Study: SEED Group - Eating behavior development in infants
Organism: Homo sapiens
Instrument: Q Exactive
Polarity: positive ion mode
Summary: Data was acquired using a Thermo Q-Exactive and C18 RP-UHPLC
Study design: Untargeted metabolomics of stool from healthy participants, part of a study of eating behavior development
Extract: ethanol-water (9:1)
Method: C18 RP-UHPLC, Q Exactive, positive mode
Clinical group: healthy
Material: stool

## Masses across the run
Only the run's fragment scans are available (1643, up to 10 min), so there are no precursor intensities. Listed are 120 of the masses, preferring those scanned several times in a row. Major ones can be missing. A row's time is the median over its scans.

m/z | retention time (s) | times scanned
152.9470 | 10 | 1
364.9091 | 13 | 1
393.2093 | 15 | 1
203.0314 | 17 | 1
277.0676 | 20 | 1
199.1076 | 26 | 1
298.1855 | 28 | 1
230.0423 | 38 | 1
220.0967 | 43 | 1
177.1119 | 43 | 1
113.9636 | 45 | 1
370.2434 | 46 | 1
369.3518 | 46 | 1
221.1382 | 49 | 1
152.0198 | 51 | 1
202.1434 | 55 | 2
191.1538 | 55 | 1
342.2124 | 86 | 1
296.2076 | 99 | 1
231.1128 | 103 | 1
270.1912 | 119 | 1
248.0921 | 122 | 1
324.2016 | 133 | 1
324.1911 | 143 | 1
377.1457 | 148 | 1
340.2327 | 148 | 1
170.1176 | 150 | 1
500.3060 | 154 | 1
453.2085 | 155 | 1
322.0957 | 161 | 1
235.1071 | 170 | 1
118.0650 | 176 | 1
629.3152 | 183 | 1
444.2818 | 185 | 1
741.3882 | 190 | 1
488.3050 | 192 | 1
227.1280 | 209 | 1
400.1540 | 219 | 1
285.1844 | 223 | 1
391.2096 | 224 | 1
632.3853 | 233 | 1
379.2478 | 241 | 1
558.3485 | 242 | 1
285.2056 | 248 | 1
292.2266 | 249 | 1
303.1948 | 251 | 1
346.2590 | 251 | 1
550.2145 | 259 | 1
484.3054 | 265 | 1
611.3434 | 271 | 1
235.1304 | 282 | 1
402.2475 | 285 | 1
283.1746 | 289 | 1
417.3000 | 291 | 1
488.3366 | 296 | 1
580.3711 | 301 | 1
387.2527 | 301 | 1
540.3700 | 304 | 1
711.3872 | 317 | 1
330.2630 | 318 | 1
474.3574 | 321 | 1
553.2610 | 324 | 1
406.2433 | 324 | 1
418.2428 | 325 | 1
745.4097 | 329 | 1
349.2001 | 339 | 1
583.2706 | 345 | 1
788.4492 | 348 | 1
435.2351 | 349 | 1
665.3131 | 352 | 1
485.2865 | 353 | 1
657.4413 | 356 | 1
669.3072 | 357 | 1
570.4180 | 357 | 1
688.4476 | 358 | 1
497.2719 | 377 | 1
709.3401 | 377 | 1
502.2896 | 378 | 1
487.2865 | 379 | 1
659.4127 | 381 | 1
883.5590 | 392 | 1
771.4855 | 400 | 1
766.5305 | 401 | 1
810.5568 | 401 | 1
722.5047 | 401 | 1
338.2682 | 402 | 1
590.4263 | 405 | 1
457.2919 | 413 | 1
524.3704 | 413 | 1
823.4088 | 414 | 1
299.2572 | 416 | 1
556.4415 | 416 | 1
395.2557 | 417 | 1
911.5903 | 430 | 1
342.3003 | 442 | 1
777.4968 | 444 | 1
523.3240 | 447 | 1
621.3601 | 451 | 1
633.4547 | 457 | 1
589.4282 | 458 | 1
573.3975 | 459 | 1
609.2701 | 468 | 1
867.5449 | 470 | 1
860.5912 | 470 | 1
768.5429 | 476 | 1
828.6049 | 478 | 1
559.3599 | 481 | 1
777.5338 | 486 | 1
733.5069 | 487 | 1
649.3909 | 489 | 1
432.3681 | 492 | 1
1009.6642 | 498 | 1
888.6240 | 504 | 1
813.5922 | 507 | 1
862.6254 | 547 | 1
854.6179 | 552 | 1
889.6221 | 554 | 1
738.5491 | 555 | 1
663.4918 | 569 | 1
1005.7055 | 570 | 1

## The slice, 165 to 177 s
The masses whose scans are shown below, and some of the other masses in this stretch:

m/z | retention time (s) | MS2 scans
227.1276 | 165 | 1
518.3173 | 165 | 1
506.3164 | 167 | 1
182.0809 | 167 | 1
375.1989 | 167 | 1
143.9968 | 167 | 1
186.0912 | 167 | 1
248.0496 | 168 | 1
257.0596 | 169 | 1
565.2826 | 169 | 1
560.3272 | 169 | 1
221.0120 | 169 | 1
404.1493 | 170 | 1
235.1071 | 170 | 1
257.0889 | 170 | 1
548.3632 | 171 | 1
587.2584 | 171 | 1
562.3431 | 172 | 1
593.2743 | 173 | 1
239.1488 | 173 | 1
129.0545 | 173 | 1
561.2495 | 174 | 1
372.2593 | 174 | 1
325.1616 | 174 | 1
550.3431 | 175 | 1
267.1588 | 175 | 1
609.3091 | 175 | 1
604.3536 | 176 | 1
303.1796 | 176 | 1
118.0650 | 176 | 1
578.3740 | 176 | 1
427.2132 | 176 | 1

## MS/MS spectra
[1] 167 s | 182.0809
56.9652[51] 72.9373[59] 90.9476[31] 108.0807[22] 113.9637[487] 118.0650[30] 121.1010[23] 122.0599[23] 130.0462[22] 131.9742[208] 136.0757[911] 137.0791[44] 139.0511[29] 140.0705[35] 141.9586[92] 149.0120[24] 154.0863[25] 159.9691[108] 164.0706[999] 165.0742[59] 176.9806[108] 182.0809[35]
Likely formula C9H11NO3 ([M+H]+, ion C9H12NO3+). Confidence 0.89.
Fragment ions: 136.0757 = C8H10NO+ | 164.0706 = C9H10NO2+ | 182.0809 = precursor

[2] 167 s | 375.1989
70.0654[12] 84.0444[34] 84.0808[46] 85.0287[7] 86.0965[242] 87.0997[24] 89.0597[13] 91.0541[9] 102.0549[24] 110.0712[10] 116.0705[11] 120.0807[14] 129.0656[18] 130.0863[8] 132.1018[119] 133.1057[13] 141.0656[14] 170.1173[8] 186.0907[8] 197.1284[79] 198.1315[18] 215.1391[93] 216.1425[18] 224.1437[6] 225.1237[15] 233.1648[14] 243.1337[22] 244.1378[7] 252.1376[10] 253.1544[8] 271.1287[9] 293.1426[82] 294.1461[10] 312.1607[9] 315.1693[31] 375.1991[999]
Fragments with one fitting formula: 141.0656 C6H9N2O2+, 129.0656 C5H9N2O2+, 120.0807 C8H10N+, 102.0549 C4H8NO2+, 89.0597 C4H9O2+, 86.0965 C5H12N+, 84.0808 C5H10N+, 84.0444 C4H6NO+. Commonly read as 86.0965 (leucine or isoleucine immonium), 84.0808 (lysine or pipecolate immonium), though other structures fit.

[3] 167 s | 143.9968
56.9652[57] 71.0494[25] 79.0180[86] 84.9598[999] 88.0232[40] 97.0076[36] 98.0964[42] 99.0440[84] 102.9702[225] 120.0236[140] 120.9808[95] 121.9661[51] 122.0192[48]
Likely inorganic or metal-containing ion. Confidence 0.80.

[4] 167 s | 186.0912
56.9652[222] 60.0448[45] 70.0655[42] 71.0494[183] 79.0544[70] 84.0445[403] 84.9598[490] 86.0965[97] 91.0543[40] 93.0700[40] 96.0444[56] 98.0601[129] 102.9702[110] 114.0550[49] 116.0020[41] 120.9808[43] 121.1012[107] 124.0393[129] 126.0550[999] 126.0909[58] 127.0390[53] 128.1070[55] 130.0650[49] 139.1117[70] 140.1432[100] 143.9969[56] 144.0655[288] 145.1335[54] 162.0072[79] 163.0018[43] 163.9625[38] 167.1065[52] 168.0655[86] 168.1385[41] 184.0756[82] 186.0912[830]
Tentative composition C12H12NO+. May be an in-source fragment. Some main peaks are unassigned, so the spectrum may be mixed.

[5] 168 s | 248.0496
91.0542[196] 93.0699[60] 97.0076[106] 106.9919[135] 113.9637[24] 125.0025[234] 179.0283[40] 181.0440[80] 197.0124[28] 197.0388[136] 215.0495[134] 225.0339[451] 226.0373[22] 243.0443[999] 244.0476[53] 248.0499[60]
Fragments with one fitting formula: 93.0699 C7H9+, 91.0542 C7H7+. Commonly read as 91.0542 (benzyl or tropylium), though other structures fit.

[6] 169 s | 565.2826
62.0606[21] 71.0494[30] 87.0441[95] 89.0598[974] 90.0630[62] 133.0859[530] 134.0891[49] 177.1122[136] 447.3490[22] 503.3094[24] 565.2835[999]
Likely formula C24H46O13 ([M+Na]+, ion C24H46NaO13+). Another ion of the same compound would help confirm this. Confidence 0.81.
Fragment ions: 87.0441 = C4H7O2+ | 89.0598 = C4H9O2+ | 177.1122 = C8H17O4+ | 565.2835 = precursor

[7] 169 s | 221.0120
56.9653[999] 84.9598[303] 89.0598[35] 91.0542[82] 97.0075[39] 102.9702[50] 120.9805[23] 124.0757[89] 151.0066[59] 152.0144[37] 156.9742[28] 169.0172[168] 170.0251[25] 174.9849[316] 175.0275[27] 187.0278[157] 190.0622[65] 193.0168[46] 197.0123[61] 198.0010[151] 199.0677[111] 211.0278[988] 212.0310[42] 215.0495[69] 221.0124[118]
Reads as calcium adduct ion (CaC9H9O4+). Confidence 0.66.

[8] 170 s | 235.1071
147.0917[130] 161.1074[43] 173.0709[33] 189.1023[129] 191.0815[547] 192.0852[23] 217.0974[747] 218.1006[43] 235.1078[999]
[M+H]+ of C12H14N2O3; best candidate, uncertain: 4-(2-hydroxyethyl)-6,7-dimethyl-1H-quinoxaline-2,3-dione, Cc1cc2[nH]c(=O)c(=O)n(CCO)c2cc1C. Confidence 0.56.
Fragment ions: 147.0917 = C9H11N2+ | 161.1074 = C10H13N2+ | 173.0709 = C10H9N2O+ | 189.1023 = C11H13N2O+ | 191.0815 = C10H11N2O2+ | 217.0974 = C12H13N2O2+ | 235.1078 = precursor
Ranked candidates for C12H14N2O3 [M+H]+: 4-(2-hydroxyethyl)-6,7-dimethyl-1H-quinoxaline-2,3-dione, Cc1cc2[nH]c(=O)c(=O)n(CCO)c2cc1C 0.56 | other 0.44

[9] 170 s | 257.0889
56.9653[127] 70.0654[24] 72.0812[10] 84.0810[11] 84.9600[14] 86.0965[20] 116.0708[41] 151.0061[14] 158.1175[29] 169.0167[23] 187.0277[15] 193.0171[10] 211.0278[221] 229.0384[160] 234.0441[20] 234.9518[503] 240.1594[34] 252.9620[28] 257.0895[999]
Elutes with scan 8, and the two masses fit one molecule, C12H14N2O3, as [M+H]+ there and [M+Na]+ here. The ion is then C12H14N2NaO3+.

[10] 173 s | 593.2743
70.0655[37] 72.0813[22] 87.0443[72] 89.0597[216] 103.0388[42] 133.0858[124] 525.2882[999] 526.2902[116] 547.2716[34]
Fragments with one fitting formula: 89.0597 C4H9O2+, 87.0443 C4H7O2+. Commonly read as 89.0597 (polyethylene glycol unit), though other structures fit.

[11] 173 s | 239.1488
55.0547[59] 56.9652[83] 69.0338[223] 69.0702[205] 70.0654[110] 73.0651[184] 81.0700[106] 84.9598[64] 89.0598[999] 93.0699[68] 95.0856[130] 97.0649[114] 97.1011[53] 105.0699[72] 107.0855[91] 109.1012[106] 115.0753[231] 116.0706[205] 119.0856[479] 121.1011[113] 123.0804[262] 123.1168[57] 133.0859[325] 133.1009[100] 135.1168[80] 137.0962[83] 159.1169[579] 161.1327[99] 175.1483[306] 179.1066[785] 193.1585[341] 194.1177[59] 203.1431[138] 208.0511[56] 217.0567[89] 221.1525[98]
Fragments with one fitting formula: 116.0706 C5H10NO2+, 89.0598 C4H9O2+, 73.0651 C4H9O+, 70.0654 C4H8N+, 55.0547 C4H7+. Commonly read as 89.0598 (polyethylene glycol unit), though other structures fit.

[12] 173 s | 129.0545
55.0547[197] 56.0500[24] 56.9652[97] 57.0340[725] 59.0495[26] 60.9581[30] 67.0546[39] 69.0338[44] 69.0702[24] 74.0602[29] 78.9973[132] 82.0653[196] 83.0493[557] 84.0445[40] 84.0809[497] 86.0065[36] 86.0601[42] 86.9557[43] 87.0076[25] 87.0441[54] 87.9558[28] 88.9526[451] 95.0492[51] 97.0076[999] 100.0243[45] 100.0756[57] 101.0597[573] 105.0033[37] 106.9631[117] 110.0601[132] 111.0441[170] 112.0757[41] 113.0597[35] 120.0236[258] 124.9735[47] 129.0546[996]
Neutral losses: H2O to 111.0441, CO to 101.0597, CH2O2 to 83.0493, C2H2O3 to 55.0547. Fragments with one fitting formula: 87.0441 C4H7O2+, 83.0493 C5H7O+, 57.0340 C3H5O+, 55.0547 C4H7+.

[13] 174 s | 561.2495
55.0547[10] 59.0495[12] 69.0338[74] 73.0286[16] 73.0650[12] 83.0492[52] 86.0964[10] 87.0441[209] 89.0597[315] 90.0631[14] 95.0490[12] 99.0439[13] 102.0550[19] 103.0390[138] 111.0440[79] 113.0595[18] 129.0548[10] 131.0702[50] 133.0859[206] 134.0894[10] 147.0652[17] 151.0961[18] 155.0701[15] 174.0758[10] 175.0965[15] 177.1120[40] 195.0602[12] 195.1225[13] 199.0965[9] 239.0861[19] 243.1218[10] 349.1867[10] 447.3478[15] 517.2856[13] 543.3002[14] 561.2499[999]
Fragments with one fitting formula: 103.0390 C4H7O3+, 102.0550 C4H8NO2+, 89.0597 C4H9O2+, 87.0441 C4H7O2+, 83.0492 C5H7O+, 73.0286 C3H5O2+, 69.0338 C4H5O+. Commonly read as 89.0597 (polyethylene glycol unit), though other structures fit. Ranked ion formulas (unconfirmed): C21H41N2O15+, score 0.31; C33H37O8+, score 0.09.

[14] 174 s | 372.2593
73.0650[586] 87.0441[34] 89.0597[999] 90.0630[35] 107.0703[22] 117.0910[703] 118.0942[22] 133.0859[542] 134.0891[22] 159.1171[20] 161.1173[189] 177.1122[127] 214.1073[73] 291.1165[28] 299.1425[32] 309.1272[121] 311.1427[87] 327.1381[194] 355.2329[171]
[M+NH4]+ of C16H34O8, probably CCOCCOCCOCCOCCOCCOCCOCCO. Confidence 0.72.
Fragment ions: 73.0650 = C4H9O+ | 89.0597 = C4H9O2+ | 117.0910 = C6H13O2+ | 161.1173 = C8H17O3+ | 177.1122 = C8H17O4+ | 355.2329 = C16H35O8+
Ranked candidates for C16H34O8 [M+NH4]+: CCOCCOCCOCCOCCOCCOCCOCCO 0.72 | other 0.28

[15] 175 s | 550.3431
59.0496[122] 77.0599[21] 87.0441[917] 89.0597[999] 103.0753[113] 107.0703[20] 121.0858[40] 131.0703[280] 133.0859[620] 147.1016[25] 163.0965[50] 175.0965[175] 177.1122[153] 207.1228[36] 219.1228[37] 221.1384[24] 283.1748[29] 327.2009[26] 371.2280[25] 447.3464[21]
Likely formula C23H48O13 ([M+NH4]+, ion C23H52NO13+). Confidence 0.88.
Fragment ions: 59.0496 = C3H7O+ | 87.0441 = C4H7O2+ | 89.0597 = C4H9O2+ | 103.0753 = C5H11O2+ | 131.0703 = C6H11O3+ | 163.0965 = C7H15O4+ | 175.0965 = C8H15O4+ | 177.1122 = C8H17O4+

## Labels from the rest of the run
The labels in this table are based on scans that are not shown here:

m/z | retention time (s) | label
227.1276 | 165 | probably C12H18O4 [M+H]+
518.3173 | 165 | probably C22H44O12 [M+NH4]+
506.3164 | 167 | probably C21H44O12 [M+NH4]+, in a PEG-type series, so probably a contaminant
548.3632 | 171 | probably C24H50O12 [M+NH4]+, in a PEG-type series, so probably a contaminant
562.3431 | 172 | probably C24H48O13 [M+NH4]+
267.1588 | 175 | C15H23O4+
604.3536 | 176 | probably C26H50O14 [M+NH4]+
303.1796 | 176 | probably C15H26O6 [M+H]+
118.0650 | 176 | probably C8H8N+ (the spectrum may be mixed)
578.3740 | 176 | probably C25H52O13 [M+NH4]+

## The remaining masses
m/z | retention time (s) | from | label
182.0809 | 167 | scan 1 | probably C9H11NO3 [M+H]+
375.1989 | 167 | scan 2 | unlabelled
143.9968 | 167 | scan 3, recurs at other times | probably an inorganic or metal-containing ion (perhaps background, or a peak's tail)
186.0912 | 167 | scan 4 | tentatively C12H12NO+ (the spectrum may be mixed)
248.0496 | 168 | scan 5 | unlabelled
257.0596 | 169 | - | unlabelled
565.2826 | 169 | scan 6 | probably C24H46O13 [M+Na]+
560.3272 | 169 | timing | probably [M+NH4]+ of the molecule that gives 565.2826 (C24H46O13)
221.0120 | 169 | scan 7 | probably a calcium adduct ion
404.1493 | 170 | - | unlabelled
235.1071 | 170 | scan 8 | tentatively 4-(2-hydroxyethyl)-6,7-dimethyl-1H-quinoxaline-2,3-dione, C12H14N2O3 [M+H]+
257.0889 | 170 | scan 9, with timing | probably [M+Na]+ of the molecule that gives 235.1071 (C12H14N2O3)
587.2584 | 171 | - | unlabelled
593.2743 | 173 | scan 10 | unlabelled
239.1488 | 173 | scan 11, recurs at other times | unlabelled (perhaps background, or a peak's tail)
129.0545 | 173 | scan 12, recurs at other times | unlabelled (perhaps background, or a peak's tail)
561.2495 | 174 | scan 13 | unlabelled
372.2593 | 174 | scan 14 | likely CCOCCOCCOCCOCCOCCOCCOCCO, C16H34O8 [M+NH4]+, usually a lab contaminant
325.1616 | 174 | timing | probably [M+Na]+ of the molecule that gives 303.1796 (C15H26O6)
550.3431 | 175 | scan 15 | probably C23H48O13 [M+NH4]+, in a PEG-type series, so probably a contaminant
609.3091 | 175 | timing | probably [M+Na]+ of the molecule that gives 604.3536 (C26H50O14)
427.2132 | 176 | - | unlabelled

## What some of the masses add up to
- At 169 s, 2 masses probably come from one molecule, C24H46O13: 565.2826 [M+Na]+ and 560.3272 [M+NH4]+.
- At 170 s, 2 masses probably come from one molecule, tentatively 4-(2-hydroxyethyl)-6,7-dimethyl-1H-quinoxaline-2,3-dione (C12H14N2O3): 235.1071 [M+H]+ and 257.0889 [M+Na]+.
- At 176 s, 2 masses probably come from one molecule, C26H50O14: 604.3536 [M+NH4]+ and 609.3091 [M+Na]+.
- At 176 s, 2 masses probably come from one molecule, C15H26O6: 303.1796 [M+H]+ and 325.1616 [M+Na]+.